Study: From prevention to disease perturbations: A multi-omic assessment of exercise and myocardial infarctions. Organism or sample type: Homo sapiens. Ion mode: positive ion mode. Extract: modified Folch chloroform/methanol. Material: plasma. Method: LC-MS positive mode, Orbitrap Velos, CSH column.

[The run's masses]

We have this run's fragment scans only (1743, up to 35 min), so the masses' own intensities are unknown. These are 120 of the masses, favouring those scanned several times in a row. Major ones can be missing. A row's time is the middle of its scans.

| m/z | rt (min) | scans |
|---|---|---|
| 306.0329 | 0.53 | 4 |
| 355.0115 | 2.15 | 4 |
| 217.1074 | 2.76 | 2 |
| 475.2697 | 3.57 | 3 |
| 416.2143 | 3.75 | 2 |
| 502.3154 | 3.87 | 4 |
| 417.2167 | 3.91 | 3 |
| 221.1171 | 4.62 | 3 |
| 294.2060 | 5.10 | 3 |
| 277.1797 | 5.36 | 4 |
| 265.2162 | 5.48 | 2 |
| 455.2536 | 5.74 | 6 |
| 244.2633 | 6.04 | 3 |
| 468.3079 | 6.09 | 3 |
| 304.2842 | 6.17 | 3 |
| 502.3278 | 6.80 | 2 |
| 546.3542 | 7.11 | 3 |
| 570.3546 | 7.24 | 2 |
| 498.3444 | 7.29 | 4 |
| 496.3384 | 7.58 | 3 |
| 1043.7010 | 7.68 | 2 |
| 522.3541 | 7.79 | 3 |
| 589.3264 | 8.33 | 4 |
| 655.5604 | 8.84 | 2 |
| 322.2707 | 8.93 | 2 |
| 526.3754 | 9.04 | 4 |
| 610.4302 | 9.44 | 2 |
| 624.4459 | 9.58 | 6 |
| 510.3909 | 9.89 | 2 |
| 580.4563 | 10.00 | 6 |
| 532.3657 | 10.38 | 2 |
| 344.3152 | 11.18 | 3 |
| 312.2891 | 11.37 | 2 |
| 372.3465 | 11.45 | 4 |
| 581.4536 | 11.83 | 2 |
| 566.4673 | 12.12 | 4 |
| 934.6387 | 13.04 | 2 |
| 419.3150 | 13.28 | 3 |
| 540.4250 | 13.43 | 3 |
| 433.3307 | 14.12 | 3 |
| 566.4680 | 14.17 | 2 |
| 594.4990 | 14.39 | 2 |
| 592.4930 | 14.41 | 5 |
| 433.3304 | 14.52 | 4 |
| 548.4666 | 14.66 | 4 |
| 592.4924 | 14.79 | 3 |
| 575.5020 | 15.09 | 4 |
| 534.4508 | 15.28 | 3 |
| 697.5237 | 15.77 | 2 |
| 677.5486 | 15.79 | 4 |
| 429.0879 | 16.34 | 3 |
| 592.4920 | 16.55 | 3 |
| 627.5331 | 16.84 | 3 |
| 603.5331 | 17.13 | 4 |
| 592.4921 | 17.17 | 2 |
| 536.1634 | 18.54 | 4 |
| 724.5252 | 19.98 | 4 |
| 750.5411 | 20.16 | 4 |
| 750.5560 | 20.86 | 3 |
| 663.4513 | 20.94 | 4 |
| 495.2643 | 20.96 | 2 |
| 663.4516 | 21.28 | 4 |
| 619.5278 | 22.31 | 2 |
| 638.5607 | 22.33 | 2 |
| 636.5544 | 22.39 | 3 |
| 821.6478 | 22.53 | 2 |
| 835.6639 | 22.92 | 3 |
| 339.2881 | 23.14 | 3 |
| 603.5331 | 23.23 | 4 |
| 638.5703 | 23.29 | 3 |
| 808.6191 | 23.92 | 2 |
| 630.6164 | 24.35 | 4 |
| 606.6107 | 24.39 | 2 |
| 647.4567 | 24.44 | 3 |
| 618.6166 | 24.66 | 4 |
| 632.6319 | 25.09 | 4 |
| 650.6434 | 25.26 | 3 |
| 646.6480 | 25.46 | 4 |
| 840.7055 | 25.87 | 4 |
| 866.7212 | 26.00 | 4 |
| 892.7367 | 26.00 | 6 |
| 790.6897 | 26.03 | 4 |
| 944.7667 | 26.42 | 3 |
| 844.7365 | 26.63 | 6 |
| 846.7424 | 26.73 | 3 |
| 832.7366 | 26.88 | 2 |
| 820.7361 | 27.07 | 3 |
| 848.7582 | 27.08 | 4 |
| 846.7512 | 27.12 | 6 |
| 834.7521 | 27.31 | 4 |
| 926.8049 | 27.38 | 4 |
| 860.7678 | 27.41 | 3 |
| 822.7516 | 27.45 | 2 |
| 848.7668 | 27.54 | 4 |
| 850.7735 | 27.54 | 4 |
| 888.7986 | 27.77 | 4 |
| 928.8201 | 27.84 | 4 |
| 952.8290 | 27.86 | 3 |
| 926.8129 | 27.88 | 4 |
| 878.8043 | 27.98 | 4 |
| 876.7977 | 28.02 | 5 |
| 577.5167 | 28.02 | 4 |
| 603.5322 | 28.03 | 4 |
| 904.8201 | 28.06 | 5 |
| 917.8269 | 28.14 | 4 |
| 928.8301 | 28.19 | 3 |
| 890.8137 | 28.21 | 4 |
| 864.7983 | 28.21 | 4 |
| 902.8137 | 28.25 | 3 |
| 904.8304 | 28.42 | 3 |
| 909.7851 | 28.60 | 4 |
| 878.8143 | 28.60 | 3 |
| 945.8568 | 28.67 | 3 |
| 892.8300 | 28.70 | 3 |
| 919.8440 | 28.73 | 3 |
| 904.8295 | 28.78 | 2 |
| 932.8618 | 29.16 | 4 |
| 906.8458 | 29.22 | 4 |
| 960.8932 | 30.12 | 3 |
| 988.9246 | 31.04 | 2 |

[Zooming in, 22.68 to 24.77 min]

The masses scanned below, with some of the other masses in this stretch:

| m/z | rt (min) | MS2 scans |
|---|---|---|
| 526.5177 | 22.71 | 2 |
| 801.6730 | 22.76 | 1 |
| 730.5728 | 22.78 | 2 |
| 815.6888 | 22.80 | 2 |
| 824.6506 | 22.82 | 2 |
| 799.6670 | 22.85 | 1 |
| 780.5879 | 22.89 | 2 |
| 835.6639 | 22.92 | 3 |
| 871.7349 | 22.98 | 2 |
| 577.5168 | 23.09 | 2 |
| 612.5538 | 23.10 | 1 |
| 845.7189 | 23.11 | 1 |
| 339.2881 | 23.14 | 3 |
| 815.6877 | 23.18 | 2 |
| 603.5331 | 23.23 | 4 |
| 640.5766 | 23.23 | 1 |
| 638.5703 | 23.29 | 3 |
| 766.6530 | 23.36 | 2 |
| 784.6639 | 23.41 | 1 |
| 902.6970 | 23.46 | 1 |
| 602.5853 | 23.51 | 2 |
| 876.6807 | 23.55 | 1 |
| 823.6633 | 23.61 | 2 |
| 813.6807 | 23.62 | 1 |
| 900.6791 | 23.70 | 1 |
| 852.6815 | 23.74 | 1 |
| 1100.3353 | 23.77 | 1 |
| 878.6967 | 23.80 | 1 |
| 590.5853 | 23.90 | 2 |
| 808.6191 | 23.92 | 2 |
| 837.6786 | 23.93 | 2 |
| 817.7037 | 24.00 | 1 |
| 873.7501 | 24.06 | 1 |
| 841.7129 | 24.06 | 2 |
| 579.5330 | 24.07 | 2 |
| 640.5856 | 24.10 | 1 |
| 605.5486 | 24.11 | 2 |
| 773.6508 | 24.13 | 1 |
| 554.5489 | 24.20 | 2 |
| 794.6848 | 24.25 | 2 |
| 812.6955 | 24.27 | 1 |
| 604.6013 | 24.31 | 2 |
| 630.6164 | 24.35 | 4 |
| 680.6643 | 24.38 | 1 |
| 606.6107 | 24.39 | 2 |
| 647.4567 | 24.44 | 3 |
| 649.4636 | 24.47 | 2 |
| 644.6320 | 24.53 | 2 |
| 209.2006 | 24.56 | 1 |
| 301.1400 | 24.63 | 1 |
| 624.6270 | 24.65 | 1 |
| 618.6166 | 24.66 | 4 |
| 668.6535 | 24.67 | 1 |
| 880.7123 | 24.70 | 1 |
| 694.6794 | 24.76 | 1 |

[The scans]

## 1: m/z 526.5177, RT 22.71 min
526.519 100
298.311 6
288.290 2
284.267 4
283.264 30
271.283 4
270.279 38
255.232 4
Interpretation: Composition C33H68NO3+; not identified further. A better scan would help confirm this.
Assigned peaks: 255.232 C16H31O2+ | 270.279 C17H36NO+ | 283.264 C18H35O2+ | 288.290 C17H38NO2+ | 298.311 C19H40NO+ | 526.519 C33H68NO3+ precursor

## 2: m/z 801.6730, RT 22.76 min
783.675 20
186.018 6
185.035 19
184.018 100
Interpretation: Ion formula probably C46H92N2O6P+. What was isolated is the M+2 isotope of that ion.

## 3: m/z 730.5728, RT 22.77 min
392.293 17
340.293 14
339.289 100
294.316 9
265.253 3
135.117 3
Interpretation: Composition C41H81NO7P+; not identified further. Class: Glycerophospholipids.
Assigned peaks: 294.316 C20H40N+ | 339.289 C21H39O3+ | 392.293 C20H43NO4P+

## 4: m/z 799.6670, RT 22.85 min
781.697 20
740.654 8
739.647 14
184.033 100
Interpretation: Ion formula probably C46H92N2O6P+. A better scan would help confirm this. Much of the strong signal is not assigned to this ion.

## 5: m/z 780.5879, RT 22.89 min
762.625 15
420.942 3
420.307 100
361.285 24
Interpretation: Ion formula probably C45H83NO7P+. A better scan would help confirm this.

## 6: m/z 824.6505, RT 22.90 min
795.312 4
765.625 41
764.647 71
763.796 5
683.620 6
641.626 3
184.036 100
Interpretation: Ion formula probably C48H91NO7P+. A better scan would help confirm this.

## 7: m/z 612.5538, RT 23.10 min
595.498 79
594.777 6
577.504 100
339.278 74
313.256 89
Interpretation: Ion formula probably C37H74NO5+.

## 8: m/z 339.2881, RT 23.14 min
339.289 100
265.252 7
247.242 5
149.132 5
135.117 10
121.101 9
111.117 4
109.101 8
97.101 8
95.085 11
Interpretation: C21H39O3+; most likely C21H40O4 as [M+H-H2O]+. No structure assigned.
Assigned peaks: 95.085 C7H11+ | 97.101 C7H13+ | 109.101 C8H13+ | 111.117 C8H15+ | 121.101 C9H13+ | 135.117 C10H15+ | 149.132 C11H17+ (C10H22O3 lost) | 247.242 C18H31+ (C3H8O3 lost) | 265.252 C18H33O+ (C3H6O2 lost) | 339.289 C21H39O3+ precursor

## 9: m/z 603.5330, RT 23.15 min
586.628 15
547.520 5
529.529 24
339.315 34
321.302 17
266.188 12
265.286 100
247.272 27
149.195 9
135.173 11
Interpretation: Composition C39H71O4+; not identified further. A better scan would help confirm this. Much of the strong signal is not assigned to this ion.

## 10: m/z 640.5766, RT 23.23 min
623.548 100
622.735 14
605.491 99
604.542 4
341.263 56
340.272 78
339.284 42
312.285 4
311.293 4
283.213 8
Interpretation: Ion formula probably C39H76NO5+. What was isolated is the M+2 isotope of that ion.

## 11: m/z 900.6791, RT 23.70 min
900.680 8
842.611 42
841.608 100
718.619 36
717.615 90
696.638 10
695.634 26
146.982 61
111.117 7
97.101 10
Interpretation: C52H96NNaO7P+; most likely C52H96NO7P as [M+Na]+. No structure assigned. Class: Glycerophospholipids.
Assigned peaks: 97.101 C7H13+ | 111.117 C8H15+ | 146.982 C2H5NaO4P+ | 695.634 C47H83O3+ | 841.608 C49H87NaO7P+ (C3H9N lost) | 900.680 C52H96NNaO7P+ precursor

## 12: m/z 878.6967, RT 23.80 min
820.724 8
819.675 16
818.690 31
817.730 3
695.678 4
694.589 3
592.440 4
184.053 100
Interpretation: C52H97NO7P+; most likely C52H96NO7P as [M+H]+. No structure assigned. A better scan would help confirm this.
Assigned peaks: 818.690 C51H95O5P+•

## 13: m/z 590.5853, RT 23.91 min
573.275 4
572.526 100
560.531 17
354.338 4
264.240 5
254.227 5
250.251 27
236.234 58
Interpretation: Ion formula probably C39H76NO2+. Much of the strong signal is not assigned to this ion.

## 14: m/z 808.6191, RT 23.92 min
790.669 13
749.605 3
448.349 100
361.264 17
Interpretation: Composition C47H87NO7P+; not identified further. A better scan would help confirm this.

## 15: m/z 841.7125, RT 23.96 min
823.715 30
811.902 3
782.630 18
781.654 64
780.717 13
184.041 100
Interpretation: Ion formula probably C49H98N2O6P+. A better scan would help confirm this.

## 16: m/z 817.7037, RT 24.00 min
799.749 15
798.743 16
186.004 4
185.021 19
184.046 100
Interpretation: Ion formula probably C47H96N2O6P+. What was isolated is the M+2 isotope of that ion.

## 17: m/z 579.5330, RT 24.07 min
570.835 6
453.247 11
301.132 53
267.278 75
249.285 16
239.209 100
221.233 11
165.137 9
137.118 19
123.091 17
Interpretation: Composition C37H71O4+; not identified further. A better scan would help confirm this.

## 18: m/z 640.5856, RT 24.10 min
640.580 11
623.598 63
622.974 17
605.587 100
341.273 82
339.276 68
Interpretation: Composition C39H78NO5+; not identified further. A better scan would help confirm this. Much of the strong signal is not assigned to this ion.

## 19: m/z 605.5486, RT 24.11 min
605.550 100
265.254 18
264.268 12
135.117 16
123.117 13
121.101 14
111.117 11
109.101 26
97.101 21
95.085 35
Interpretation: C39H73O4+; most likely C39H74O5 as [M+H-H2O]+. No structure assigned. Class: Glycerolipids.
Assigned peaks: 95.085 C7H11+ | 97.101 C7H13+ | 109.101 C8H13+ | 111.117 C8H15+ | 121.101 C9H13+ | 123.117 C9H15+ | 135.117 C10H15+ | 605.550 C39H73O4+ precursor

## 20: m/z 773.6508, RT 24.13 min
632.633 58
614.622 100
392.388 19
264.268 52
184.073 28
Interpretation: Composition C44H90N2O6P+; not identified further. Class: Organic phosphoric acids and derivatives.
Assigned peaks: 184.073 C5H15NO4P+ | 264.268 C18H34N+ | 392.388 C26H50NO+ | 614.622 C42H80NO+ | 632.633 C42H82NO2+ (C2H8NO4P lost)

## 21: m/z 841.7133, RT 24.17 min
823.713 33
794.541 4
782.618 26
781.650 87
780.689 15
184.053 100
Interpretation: Ion formula probably C49H98N2O6P+. A better scan would help confirm this.

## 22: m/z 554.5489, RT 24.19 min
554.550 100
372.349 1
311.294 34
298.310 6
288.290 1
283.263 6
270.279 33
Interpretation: Ion formula probably C35H72NO3+. A better scan would help confirm this.
Assigned peaks: 270.279 C17H36NO+ | 283.263 C18H35O2+ | 298.310 C19H40NO+ | 311.294 C20H39O2+ | 554.550 C35H72NO3+ precursor

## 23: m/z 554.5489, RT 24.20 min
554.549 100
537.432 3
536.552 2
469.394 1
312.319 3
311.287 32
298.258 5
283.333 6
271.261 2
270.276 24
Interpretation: Ion formula probably C35H72NO3+. A better scan would help confirm this.

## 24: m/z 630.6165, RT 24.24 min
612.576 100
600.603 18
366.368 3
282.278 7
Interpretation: Reads as inorganic or metal-containing ion.

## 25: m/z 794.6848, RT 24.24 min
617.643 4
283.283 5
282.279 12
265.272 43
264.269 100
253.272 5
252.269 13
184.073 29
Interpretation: C48H92NO7+; most likely C48H93NO8 as [M+H-H2O]+. No structure assigned. Class: Sphingolipids.
Assigned peaks: 252.269 C17H34N+ | 264.269 C18H34N+ | 282.279 C18H36NO+

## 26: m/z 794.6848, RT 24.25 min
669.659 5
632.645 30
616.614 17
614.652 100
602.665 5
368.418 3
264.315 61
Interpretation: Composition C48H92NO7+; not identified further. A better scan would help confirm this.

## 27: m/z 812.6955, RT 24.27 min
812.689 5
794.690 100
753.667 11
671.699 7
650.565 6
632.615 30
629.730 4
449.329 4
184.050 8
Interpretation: Ion formula probably C48H94NO8+. A better scan would help confirm this.

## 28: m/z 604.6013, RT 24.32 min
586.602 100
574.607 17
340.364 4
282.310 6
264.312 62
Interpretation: Composition C40H78NO2+; not identified further. A better scan would help confirm this. Much of the strong signal is not assigned to this ion.

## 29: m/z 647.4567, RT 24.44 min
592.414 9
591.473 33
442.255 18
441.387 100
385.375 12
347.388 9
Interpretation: Tentatively Irgafos 168, CC(C)(C)c1ccc(OP(Oc2ccc(C(C)(C)C)cc2C(C)(C)C)Oc2ccc(C(C)(C)C)cc2C(C)(C)C)c(C(C)(C)C)c1 (C42H63O3P, [M+H]+). Class: Benzene and substituted derivatives. A better scan would help confirm this.
Candidates for C42H63O3P [M+H]+, with the chance of each: Irgafos 168, CC(C)(C)c1ccc(OP(Oc2ccc(C(C)(C)C)cc2C(C)(C)C)Oc2ccc(C(C)(C)C)cc2C(C)(C)C)c(C(C)(C)C)c1: 0.53 | tris(3,5-ditert-butylphenyl) phosphite, CC(C)(C)c1cc(OP(Oc2cc(C(C)(C)C)cc(C(C)(C)C)c2)Oc2cc(C(C)(C)C)cc(C(C)(C)C)c2)cc(C(C)(C)C)c1: 0.03 | none of these: 0.44

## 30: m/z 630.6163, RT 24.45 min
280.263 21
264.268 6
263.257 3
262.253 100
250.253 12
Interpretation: Composition C42H80NO2+; not identified further. Class: Fatty Acyls.
Assigned peaks: 250.253 C17H32N+ | 262.253 C18H32N+ | 264.268 C18H34N+ | 280.263 C18H34NO+

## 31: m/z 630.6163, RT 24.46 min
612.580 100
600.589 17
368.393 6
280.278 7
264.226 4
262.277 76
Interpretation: Composition C42H80NO2+; not identified further. A better scan would help confirm this.

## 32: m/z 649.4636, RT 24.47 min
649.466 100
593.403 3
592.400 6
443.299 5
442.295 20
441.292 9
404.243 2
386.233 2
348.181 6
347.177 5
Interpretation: Ion formula probably C42H64O3P+. What was isolated is the M+2 isotope of that ion.

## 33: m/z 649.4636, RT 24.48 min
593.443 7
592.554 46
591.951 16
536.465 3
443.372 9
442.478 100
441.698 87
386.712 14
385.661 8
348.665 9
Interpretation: Composition C42H64O3P+; not identified further. What was isolated is the M+2 isotope of that ion.

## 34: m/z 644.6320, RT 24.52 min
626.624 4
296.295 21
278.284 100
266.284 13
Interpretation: Composition C43H82NO2+; not identified further. Class: Sphingolipids.
Assigned peaks: 266.284 C18H36N+ | 278.284 C19H36N+ | 296.295 C19H38NO+

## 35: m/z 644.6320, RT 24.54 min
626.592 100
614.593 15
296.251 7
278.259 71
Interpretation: Composition C43H82NO2+; not identified further. A better scan would help confirm this.

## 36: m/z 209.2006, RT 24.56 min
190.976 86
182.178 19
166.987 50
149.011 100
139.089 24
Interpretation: Composition C13H25N2+; not identified further. A better scan would help confirm this. Much of the strong signal is not assigned to this ion.

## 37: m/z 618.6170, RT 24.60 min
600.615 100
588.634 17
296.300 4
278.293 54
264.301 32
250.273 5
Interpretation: Composition C41H80NO2+; not identified further. A better scan would help confirm this. Much of the strong signal is not assigned to this ion.

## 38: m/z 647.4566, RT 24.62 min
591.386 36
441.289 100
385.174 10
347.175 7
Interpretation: Composition C42H64O3P+; not identified further. A better scan would help confirm this.

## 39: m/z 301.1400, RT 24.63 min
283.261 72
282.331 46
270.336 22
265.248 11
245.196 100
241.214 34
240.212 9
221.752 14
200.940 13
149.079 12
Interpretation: Ion formula probably C16H22NaO4+. A better scan would help confirm this.

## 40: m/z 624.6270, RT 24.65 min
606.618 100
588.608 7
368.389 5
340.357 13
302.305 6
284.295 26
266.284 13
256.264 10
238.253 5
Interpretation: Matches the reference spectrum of Cer 40:0;O2: C40H81NO3, ion [M+H]+. Only the total of carbons and double bonds is known. Belongs to ceramide.
Assigned peaks: 238.253 C16H32N+ | 256.264 C16H34NO+ | 266.284 C18H36N+ | 284.295 C18H38NO+ | 302.305 C18H40NO2+ | 340.357 C22H46NO+ | 368.389 C24H50NO+ | 588.608 C40H78NO+ (2 H2O lost) | 606.618 C40H80NO2+ (H2O lost)

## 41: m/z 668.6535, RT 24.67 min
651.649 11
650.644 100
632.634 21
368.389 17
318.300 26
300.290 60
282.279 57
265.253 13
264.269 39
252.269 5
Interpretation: Likely the lipid Cer 42:0;O3 (C42H85NO4, [M+H]+).
Assigned peaks: 252.269 C17H34N+ | 264.269 C18H34N+ | 265.253 C18H33O+ | 282.279 C18H36NO+ | 300.290 C18H38NO2+ | 318.300 C18H40NO3+ | 368.389 C24H50NO+ | 632.634 C42H82NO2+ (2 H2O lost) | 650.644 C42H84NO3+ (H2O lost)

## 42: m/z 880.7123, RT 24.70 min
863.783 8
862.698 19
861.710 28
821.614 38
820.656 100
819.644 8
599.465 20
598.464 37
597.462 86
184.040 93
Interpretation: Ion formula probably C52H99NO7P+. A better scan would help confirm this.

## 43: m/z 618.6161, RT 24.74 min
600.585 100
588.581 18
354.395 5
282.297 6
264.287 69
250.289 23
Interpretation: Composition C41H80NO2+; not identified further. A better scan would help confirm this.

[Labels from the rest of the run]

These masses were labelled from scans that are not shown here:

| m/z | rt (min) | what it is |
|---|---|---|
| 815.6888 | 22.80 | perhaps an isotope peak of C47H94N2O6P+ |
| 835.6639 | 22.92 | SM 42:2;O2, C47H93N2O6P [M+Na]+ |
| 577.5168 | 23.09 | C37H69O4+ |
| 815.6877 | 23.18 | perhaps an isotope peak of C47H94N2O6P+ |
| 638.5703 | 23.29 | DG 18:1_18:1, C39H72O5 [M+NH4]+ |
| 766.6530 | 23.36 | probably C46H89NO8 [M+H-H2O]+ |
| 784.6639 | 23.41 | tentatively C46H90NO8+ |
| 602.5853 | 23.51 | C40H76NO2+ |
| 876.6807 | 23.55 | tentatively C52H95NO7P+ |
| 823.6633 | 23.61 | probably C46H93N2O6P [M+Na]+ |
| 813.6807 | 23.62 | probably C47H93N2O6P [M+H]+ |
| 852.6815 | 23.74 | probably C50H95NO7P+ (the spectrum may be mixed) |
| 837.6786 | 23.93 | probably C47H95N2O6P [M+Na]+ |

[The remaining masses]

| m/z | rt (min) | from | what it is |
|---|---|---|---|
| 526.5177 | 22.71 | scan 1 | probably C33H68NO3+ |
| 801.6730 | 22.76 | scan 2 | perhaps an isotope peak of C46H92N2O6P+ |
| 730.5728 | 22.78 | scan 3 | C41H81NO7P+ |
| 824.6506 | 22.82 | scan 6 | tentatively C48H91NO7P+ |
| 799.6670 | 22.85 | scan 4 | tentatively C46H92N2O6P+ (the spectrum may be mixed) |
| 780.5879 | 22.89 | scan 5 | tentatively C45H83NO7P+ |
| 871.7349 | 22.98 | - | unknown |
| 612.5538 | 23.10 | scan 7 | tentatively C37H74NO5+ |
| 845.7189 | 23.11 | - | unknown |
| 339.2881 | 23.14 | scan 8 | probably C21H40O4 [M+H-H2O]+ |
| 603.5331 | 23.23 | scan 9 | probably C39H71O4+ (the spectrum may be mixed) |
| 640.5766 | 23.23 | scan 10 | perhaps an isotope peak of C39H76NO5+ |
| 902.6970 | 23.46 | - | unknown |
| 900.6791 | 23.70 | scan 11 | probably C52H96NO7P [M+Na]+ |
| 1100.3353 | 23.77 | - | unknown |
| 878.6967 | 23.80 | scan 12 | probably C52H96NO7P [M+H]+ |
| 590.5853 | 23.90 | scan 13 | tentatively C39H76NO2+ (the spectrum may be mixed) |
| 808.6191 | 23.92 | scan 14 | probably C47H87NO7P+ |
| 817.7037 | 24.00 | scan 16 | perhaps an isotope peak of C47H96N2O6P+ |
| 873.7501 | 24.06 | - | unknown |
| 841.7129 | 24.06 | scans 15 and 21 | tentatively C49H98N2O6P+ |
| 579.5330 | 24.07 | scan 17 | probably C37H71O4+ |
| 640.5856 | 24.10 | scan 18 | probably C39H78NO5+ (the spectrum may be mixed) |
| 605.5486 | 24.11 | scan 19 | probably C39H74O5 [M+H-H2O]+ |
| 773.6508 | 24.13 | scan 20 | C44H90N2O6P+ |
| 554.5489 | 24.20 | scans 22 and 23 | tentatively C35H72NO3+ |
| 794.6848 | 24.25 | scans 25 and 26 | probably C48H93NO8 [M+H-H2O]+ |
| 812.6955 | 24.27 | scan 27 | tentatively C48H94NO8+ |
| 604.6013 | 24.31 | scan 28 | probably C40H78NO2+ (the spectrum may be mixed) |
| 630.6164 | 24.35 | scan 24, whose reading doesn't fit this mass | unknown |
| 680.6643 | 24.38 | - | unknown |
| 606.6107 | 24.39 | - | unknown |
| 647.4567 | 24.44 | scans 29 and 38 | tentatively Irgafos 168, C42H63O3P [M+H]+, usually a lab contaminant |
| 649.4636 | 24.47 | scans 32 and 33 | perhaps an isotope peak of C42H64O3P+ |
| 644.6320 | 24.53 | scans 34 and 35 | C43H82NO2+ |
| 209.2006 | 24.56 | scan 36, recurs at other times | probably C13H25N2+ (the spectrum may be mixed) (perhaps background, or a peak's tail) |
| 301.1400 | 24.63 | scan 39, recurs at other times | tentatively C16H22NaO4+ (perhaps background, or a peak's tail) |
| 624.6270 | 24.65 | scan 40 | putatively Cer 40:0;O2, C40H81NO3 [M+H]+ |
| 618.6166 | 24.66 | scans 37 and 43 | probably C41H80NO2+ (the spectrum may be mixed) |
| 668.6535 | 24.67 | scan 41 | likely Cer 42:0;O3, C42H85NO4 [M+H]+ |
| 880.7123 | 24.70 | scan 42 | tentatively C52H99NO7P+ |
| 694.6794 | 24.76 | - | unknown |